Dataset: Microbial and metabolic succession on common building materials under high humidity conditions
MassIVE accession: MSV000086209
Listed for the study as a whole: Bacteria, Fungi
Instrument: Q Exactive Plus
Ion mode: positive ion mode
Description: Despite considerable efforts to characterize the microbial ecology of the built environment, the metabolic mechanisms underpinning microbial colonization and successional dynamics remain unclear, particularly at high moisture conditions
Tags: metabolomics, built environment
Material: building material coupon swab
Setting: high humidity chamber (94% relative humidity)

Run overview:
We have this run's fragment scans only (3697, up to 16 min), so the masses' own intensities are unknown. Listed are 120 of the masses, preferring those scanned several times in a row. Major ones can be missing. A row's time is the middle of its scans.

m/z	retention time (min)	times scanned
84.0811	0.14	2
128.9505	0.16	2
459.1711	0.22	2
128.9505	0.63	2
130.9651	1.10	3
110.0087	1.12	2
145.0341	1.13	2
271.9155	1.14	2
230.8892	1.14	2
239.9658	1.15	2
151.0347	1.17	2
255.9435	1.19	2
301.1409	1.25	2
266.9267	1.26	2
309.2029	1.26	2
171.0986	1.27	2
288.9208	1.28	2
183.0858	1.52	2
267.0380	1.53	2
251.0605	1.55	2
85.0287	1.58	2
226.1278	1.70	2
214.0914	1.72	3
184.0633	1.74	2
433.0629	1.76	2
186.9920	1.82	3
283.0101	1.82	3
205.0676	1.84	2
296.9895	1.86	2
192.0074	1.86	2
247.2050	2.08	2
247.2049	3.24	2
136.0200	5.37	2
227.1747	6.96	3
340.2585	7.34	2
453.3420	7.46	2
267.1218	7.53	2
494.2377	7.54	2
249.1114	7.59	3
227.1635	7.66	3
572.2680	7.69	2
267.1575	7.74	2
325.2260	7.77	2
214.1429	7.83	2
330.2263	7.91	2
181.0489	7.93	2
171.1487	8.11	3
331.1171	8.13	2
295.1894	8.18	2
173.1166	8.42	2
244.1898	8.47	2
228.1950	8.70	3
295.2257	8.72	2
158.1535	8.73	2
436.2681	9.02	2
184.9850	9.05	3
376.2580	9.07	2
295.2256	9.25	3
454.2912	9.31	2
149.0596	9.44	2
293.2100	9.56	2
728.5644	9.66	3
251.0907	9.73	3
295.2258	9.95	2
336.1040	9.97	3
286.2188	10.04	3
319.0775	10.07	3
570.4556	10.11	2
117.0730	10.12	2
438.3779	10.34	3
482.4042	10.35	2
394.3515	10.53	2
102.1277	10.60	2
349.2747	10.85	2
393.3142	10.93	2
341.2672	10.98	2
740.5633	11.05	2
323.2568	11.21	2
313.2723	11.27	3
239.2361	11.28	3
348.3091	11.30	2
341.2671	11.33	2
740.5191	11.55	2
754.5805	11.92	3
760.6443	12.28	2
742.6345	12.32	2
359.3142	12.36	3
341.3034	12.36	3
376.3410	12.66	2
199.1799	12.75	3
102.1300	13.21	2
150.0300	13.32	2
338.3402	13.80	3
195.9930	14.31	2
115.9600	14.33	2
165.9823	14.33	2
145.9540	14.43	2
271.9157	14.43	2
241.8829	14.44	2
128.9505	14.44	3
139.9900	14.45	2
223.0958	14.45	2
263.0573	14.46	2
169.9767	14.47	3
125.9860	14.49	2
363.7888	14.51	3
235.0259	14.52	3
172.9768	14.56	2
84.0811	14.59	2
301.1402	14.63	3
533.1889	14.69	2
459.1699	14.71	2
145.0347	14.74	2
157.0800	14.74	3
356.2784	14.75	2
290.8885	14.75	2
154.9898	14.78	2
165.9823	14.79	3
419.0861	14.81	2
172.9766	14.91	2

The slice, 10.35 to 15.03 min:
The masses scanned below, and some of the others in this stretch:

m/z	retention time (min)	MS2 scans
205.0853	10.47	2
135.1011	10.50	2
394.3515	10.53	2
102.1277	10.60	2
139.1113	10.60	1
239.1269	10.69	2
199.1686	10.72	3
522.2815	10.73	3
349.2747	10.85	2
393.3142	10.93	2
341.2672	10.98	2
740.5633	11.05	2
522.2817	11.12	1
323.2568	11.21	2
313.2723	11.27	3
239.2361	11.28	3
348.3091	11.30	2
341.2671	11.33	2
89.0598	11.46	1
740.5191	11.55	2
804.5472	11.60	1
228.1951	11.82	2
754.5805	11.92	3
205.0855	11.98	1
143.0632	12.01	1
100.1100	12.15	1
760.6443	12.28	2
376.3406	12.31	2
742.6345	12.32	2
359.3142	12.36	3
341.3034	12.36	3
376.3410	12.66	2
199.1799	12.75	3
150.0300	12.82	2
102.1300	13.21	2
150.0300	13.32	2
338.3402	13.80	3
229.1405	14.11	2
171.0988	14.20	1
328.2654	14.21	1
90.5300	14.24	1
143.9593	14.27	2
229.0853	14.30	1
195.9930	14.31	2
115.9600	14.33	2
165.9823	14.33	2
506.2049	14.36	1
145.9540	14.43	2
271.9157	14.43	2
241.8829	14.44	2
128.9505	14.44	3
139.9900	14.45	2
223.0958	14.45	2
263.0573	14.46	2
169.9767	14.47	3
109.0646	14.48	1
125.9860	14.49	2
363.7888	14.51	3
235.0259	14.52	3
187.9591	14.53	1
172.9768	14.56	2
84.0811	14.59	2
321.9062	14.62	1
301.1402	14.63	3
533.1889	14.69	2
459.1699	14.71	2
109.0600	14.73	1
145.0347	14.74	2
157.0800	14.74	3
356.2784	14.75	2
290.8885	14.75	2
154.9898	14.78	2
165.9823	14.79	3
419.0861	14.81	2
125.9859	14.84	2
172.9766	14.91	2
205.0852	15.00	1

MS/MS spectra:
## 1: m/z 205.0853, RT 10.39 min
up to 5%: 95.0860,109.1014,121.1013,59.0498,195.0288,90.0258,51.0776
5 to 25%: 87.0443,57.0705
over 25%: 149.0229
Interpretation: Ion formula C12H13O3+; adduct and structure open. Estimated probability 1.00.
Annotated peaks: 57.0705 C4H9+; 87.0443 C4H7O2+; 149.0229 C8H5O3+ (C4H8 lost)

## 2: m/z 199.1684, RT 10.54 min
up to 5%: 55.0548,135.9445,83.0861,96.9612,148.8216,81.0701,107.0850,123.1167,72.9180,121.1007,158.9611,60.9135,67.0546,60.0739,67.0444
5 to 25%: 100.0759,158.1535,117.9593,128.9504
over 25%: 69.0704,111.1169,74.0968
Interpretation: Ion C12H23O2+, likely [M+H]+ of C12H22O2; structure open. Estimated probability 0.95.
Annotated peaks: 55.0548 C4H7+; 69.0704 C5H9+; 111.1169 C8H15+ (C4H8O2 lost)

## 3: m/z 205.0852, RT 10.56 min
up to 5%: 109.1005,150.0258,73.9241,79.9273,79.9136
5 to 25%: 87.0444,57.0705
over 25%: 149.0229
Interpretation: Ion formula C12H13O3+; adduct and structure open. Estimated probability 1.00.
Annotated peaks: 57.0705 C4H9+; 87.0444 C4H7O2+; 149.0229 C8H5O3+ (C4H8 lost)

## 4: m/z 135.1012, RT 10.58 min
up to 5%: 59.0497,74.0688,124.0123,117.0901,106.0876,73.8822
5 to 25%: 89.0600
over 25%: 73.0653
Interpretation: Ion formula C6H15O3+; adduct and structure open. Estimated probability 1.00. Class: Organooxygen compounds.
Annotated peaks: 59.0497 C3H7O+ (C3H8O2 lost); 73.0653 C4H9O+ (C2H6O2 lost); 89.0600 C4H9O2+ (C2H6O lost)

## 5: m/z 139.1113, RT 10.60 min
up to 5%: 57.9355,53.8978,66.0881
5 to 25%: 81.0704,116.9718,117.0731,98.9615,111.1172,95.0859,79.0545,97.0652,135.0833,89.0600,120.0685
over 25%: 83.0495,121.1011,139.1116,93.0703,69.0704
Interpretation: Ion formula C9H15O+; adduct and structure open. Estimated probability 1.00.
Chance of each structure for C9H14O [M+H]+: 2,4-Nonadienal, CCCCC=CC=CC=O (0.15); Isophorone, CC1=CC(=O)CC(C)(C)C1 (0.10); CC(C)C1C=CC(=O)CC1 (0.04); something else (0.71)
Annotated peaks: 69.0704 C5H9+ (C4H6O lost); 79.0545 C6H7+ (C3H8O lost); 81.0704 C6H9+ (C3H6O lost); 83.0495 C5H7O+ (C4H8 lost); 93.0703 C7H9+ (C2H6O lost); 95.0859 C7H11+ (C2H4O lost); 97.0652 C6H9O+ (C3H6 lost); 111.1172 C8H15+ (CO lost); 121.1011 C9H13+ (H2O lost); 139.1116 C9H15O+ (precursor)

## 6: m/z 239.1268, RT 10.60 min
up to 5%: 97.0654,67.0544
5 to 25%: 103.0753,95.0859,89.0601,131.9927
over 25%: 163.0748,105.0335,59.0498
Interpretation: Ion C13H19O4+, likely [M+H]+ of C13H18O4; structure open. Estimated probability 0.99.
Chance of each structure for C13H18O4 [M+H]+: 2-[2-(2-methoxyethoxy)ethoxy]-1-phenylethanone, COCCOCCOCC(=O)c1ccccc1 (0.14); 1-(2-hydroxypropoxy)propan-2-yl benzoate, CC(O)COCC(C)OC(=O)c1ccccc1 (0.09); something else (0.77)
Annotated peaks: 59.0498 C3H7O+; 89.0601 C4H9O2+; 95.0859 C7H11+; 97.0654 C6H9O+; 103.0753 C5H11O2+; 105.0335 C7H5O+; 163.0748 C10H11O2+ (C3H8O2 lost)

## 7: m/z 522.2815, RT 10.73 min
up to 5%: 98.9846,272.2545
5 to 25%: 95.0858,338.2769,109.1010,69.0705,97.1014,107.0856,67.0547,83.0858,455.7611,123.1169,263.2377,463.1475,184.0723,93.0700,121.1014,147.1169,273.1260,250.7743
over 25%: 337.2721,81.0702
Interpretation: Ion formula C24H45NO9P+; adduct and structure open. Estimated probability 0.99. Class: Glycerophospholipids.
Annotated peaks: 67.0547 C5H7+; 69.0705 C5H9+; 81.0702 C6H9+; 83.0858 C6H11+; 93.0700 C7H9+; 95.0858 C7H11+; 97.1014 C7H13+; 98.9846 H4O4P+; 107.0856 C8H11+; 109.1010 C8H13+; 121.1014 C9H13+; 123.1169 C9H15+; 147.1169 C11H15+; 184.0723 C5H15NO4P+; 263.2377 C18H31O+; 273.1260 C13H22O4P+; 337.2721 C21H37O3+

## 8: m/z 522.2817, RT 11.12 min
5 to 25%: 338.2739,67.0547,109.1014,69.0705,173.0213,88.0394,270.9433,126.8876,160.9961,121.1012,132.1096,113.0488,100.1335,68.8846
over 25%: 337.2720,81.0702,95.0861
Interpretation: Ion formula C24H45NO9P+; adduct and structure open.

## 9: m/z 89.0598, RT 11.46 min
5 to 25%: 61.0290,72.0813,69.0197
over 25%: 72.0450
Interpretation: Ion formula probably C4H9O2+. May be an in-source fragment. Some main peaks are unassigned, so the spectrum may be mixed.

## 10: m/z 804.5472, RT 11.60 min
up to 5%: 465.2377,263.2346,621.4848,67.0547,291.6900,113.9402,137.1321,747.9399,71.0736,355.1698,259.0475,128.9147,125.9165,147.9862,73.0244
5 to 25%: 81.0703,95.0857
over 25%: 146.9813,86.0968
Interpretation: Ion C44H80NNaO8P+, likely [M+Na]+ of C44H80NO8P; structure open. Estimated probability 0.90. Class: Glycerophospholipids.
Annotated peaks: 81.0703 C6H9+; 86.0968 C5H12N+; 95.0857 C7H11+; 146.9813 C2H5NaO4P+; 263.2346 C16H32NaO+; 465.2377 C23H39NaO6P+

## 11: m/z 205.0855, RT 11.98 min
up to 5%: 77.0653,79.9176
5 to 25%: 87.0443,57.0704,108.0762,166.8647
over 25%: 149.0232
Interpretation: [M+H-H2O]+ of C12H14O4; best candidate, uncertain: Monobutyl phthalate, CCCCOC(=O)c1ccccc1C(=O)O. Estimated probability 0.65.
Chance of each structure for C12H14O4 [M+H-H2O]+: Monobutyl phthalate, CCCCOC(=O)c1ccccc1C(=O)O (0.65); something else (0.35)
Annotated peaks: 57.0704 C4H9+; 87.0443 C4H7O2+; 149.0232 C8H5O3+ (C4H8 lost)

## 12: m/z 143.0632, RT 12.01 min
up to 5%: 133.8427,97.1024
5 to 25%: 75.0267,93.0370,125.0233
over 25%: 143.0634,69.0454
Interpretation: Ion C6H11N2S+, likely [M+H]+ of C6H10N2S; structure open. Estimated probability 0.85. Class: Azoles.
Chance of each structure for C6H10N2S [M+H]+: 3-imidazol-1-ylpropane-1-thiol, SCCCn1ccnc1 (0.48); 1-imidazol-1-ylpropane-2-thiol, CC(S)Cn1ccnc1 (0.03); something else (0.49)
Annotated peaks: 69.0454 C3H5N2+ (C3H6S lost); 75.0267 C3H7S+ (C3H4N2 lost); 143.0634 C6H11N2S+ (precursor)

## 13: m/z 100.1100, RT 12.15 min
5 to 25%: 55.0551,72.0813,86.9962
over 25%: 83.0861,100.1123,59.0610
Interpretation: No annotation.

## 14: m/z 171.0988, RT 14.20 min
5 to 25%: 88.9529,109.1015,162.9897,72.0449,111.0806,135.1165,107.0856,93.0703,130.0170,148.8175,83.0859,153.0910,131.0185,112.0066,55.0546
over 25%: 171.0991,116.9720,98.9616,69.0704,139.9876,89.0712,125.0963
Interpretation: Ion formula C7H16NaO3+; adduct and structure open. This ion alone may not settle the call. Some main peaks are unassigned, so the spectrum may be mixed.

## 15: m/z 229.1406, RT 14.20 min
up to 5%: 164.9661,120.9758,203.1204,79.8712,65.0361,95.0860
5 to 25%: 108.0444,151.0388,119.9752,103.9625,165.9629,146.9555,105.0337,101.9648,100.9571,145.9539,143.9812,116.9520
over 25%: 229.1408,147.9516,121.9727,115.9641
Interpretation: Likely inorganic or metal-containing ion. Estimated probability 0.80.

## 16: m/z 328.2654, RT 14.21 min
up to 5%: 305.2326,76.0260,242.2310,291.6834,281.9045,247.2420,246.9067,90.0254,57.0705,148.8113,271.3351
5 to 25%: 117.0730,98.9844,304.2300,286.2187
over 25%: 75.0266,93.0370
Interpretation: Ranked ion formulas (unconfirmed): C19H38NOS+, score 0.51. The first would be C19H37NOS as [M+H]+. Assuming C19H38NOS+: assigned product ions: 286.2187 C16H32NOS+, 117.0730 C6H13S+, 93.0370 C3H9OS+, 75.0266 C3H7S+. Mass differences fit C3H6 to 286.2187.

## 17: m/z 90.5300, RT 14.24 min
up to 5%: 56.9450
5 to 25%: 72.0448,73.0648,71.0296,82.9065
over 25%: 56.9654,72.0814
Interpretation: Unassigned.

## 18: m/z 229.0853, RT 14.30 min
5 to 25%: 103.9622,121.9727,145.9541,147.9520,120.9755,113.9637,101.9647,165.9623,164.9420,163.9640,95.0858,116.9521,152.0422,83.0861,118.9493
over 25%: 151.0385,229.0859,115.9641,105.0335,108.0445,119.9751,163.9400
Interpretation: Ion C14H13O3+, likely [M+H]+ of C14H12O3; structure open.

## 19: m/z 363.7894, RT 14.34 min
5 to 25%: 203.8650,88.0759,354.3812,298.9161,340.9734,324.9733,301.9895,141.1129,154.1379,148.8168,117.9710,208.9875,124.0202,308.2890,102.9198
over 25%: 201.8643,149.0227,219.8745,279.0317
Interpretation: By mass alone: 141.1129 C6H13N4+, 88.0759 C4H10NO+.

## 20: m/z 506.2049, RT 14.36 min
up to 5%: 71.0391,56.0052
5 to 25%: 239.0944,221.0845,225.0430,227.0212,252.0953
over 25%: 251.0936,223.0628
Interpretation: Likely siloxane background ion. Estimated probability 0.95.

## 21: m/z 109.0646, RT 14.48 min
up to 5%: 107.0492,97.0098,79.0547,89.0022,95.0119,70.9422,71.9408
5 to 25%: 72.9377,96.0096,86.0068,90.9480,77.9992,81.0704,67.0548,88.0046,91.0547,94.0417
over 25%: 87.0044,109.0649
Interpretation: Ion formula probably C7H9O+. This spectrum alone may not be enough to confirm it. Some main peaks are unassigned, so the spectrum may be mixed.

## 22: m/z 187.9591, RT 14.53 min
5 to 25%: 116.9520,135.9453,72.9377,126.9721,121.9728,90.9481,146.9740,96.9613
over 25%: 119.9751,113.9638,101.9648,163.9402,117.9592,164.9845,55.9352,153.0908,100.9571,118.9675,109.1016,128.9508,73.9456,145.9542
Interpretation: Likely inorganic or metal-containing ion. Estimated probability 0.80.

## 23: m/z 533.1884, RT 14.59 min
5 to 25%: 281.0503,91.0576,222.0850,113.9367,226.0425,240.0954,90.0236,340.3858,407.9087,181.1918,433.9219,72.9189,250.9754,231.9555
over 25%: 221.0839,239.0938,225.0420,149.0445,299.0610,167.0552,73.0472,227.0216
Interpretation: Likely siloxane background ion. Estimated probability 0.95.

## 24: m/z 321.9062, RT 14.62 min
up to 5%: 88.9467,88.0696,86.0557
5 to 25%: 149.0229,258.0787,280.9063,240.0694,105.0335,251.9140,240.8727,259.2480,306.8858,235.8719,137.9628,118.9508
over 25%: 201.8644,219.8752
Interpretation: Likely inorganic or metal-containing ion. Estimated probability 0.65.

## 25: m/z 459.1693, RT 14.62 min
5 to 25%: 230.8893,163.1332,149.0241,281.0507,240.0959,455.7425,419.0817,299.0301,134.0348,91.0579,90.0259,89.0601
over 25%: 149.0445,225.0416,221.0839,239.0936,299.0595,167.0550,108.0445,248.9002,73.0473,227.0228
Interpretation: By mass alone: 163.1332 C8H19O3+, 149.0445 C5H9O5+, 108.0445 C6H6NO+, 89.0601 C4H9O2+.

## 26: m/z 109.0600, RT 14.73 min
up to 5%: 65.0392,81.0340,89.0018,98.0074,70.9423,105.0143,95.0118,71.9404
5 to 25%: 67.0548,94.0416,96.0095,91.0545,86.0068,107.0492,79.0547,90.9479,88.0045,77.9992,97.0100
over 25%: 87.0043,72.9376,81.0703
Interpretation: Not annotated.

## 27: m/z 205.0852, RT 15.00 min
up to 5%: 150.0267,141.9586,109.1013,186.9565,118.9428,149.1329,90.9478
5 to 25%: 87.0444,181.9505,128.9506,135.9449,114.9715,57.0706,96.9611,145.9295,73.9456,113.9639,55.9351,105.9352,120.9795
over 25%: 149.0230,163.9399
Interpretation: Tentatively Monobutyl phthalate, CCCCOC(=O)c1ccccc1C(=O)O or a related isomer (C12H14O4, [M+H-H2O]+). Estimated probability 0.67. Class: Benzene and substituted derivatives.
Chance of each structure for C12H14O4 [M+H-H2O]+: Monobutyl phthalate, CCCCOC(=O)c1ccccc1C(=O)O (0.30); something else (0.70)
Annotated peaks: 57.0706 C4H9+; 87.0444 C4H7O2+; 149.0230 C8H5O3+ (C4H8 lost)

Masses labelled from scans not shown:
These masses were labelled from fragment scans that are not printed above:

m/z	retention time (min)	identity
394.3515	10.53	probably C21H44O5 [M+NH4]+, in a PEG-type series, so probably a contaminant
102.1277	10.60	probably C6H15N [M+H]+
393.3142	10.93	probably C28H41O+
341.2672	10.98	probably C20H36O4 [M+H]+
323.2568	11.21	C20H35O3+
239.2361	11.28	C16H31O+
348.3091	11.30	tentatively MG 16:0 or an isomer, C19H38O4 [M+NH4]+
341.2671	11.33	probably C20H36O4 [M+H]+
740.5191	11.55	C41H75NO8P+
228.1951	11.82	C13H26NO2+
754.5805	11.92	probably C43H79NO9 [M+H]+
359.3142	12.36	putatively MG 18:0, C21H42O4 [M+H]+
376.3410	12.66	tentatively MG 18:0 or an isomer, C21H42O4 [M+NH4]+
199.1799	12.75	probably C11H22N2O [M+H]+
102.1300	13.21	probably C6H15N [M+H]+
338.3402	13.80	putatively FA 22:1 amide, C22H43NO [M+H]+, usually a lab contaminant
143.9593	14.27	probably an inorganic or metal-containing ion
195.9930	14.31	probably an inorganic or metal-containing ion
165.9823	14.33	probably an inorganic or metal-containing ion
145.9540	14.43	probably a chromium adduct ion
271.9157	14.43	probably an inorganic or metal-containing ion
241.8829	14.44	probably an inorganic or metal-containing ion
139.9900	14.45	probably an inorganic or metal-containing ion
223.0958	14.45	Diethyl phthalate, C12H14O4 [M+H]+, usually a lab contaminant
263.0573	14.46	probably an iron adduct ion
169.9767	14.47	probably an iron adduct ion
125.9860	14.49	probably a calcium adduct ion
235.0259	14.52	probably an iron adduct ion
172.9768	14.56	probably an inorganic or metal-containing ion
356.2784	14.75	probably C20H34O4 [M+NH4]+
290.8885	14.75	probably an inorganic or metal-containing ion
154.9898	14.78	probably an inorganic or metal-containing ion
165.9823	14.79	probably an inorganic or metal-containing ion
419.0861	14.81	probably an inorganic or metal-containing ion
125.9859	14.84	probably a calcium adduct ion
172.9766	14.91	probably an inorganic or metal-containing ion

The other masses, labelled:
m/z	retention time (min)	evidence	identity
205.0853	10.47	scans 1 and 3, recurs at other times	C12H13O3+ (perhaps background, or a peak's tail)
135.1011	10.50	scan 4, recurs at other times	C6H15O3+ (perhaps background, or a peak's tail)
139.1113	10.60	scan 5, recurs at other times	C9H15O+ (perhaps background, or a peak's tail)
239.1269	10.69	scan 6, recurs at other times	probably C13H18O4 [M+H]+ (perhaps background, or a peak's tail)
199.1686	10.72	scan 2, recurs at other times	probably C12H22O2 [M+H]+ (perhaps background, or a peak's tail)
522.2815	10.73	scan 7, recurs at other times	C24H45NO9P+ (perhaps background, or a peak's tail)
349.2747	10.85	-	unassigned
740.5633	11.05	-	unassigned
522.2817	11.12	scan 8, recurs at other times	probably C24H45NO9P+ (perhaps background, or a peak's tail)
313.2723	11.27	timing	probably [M+H-H2O]+ of the molecule that gives 348.3091 (tentatively MG 16:0 or an isomer)
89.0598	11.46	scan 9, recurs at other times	tentatively C4H9O2+ (the spectrum may be mixed) (perhaps background, or a peak's tail)
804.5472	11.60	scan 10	probably C44H80NO8P [M+Na]+
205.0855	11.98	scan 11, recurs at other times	tentatively Monobutyl phthalate, C12H14O4 [M+H-H2O]+, usually a lab contaminant (perhaps background, or a peak's tail)
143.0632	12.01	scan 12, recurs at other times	probably C6H10N2S [M+H]+ (perhaps background, or a peak's tail)
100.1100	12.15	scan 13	unassigned
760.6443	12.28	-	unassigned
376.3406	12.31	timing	probably [M+NH4]+ of the molecule that gives 359.3142 (putatively MG 18:0)
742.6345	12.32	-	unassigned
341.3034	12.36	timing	probably [M+H-H2O]+ of the molecule that gives 359.3142 (putatively MG 18:0)
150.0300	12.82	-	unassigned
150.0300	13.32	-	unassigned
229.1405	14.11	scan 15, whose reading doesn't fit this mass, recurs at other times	unassigned (perhaps background, or a peak's tail)
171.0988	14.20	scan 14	probably C7H16NaO3+ (the spectrum may be mixed)
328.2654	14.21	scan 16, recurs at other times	unassigned (perhaps background, or a peak's tail)
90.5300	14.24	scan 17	unassigned
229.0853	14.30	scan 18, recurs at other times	probably C14H12O3 [M+H]+ (perhaps background, or a peak's tail)
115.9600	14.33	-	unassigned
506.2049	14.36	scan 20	probably a siloxane background ion
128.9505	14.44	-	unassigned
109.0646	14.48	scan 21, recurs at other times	tentatively C7H9O+ (the spectrum may be mixed) (perhaps background, or a peak's tail)
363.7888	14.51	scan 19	unassigned
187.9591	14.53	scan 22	probably an inorganic or metal-containing ion
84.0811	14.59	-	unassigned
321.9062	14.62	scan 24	probably an inorganic or metal-containing ion
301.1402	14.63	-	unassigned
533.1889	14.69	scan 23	probably a siloxane background ion
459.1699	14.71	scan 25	unassigned
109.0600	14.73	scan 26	unassigned
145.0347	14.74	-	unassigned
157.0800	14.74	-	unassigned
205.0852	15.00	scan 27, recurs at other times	tentatively Monobutyl phthalate or an isomer, C12H14O4 [M+H-H2O]+, usually a lab contaminant (perhaps background, or a peak's tail)

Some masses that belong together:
- At 11.30 min, 2 masses probably come from one molecule, tentatively MG 16:0 or an isomer (C19H38O4): 348.3091 [M+NH4]+ and 313.2723 [M+H-H2O]+.
- At 12.36 min, 3 masses probably come from one molecule, putatively MG 18:0 (C21H42O4): 359.3142 [M+H]+, 376.3406 [M+NH4]+ and 341.3034 [M+H-H2O]+.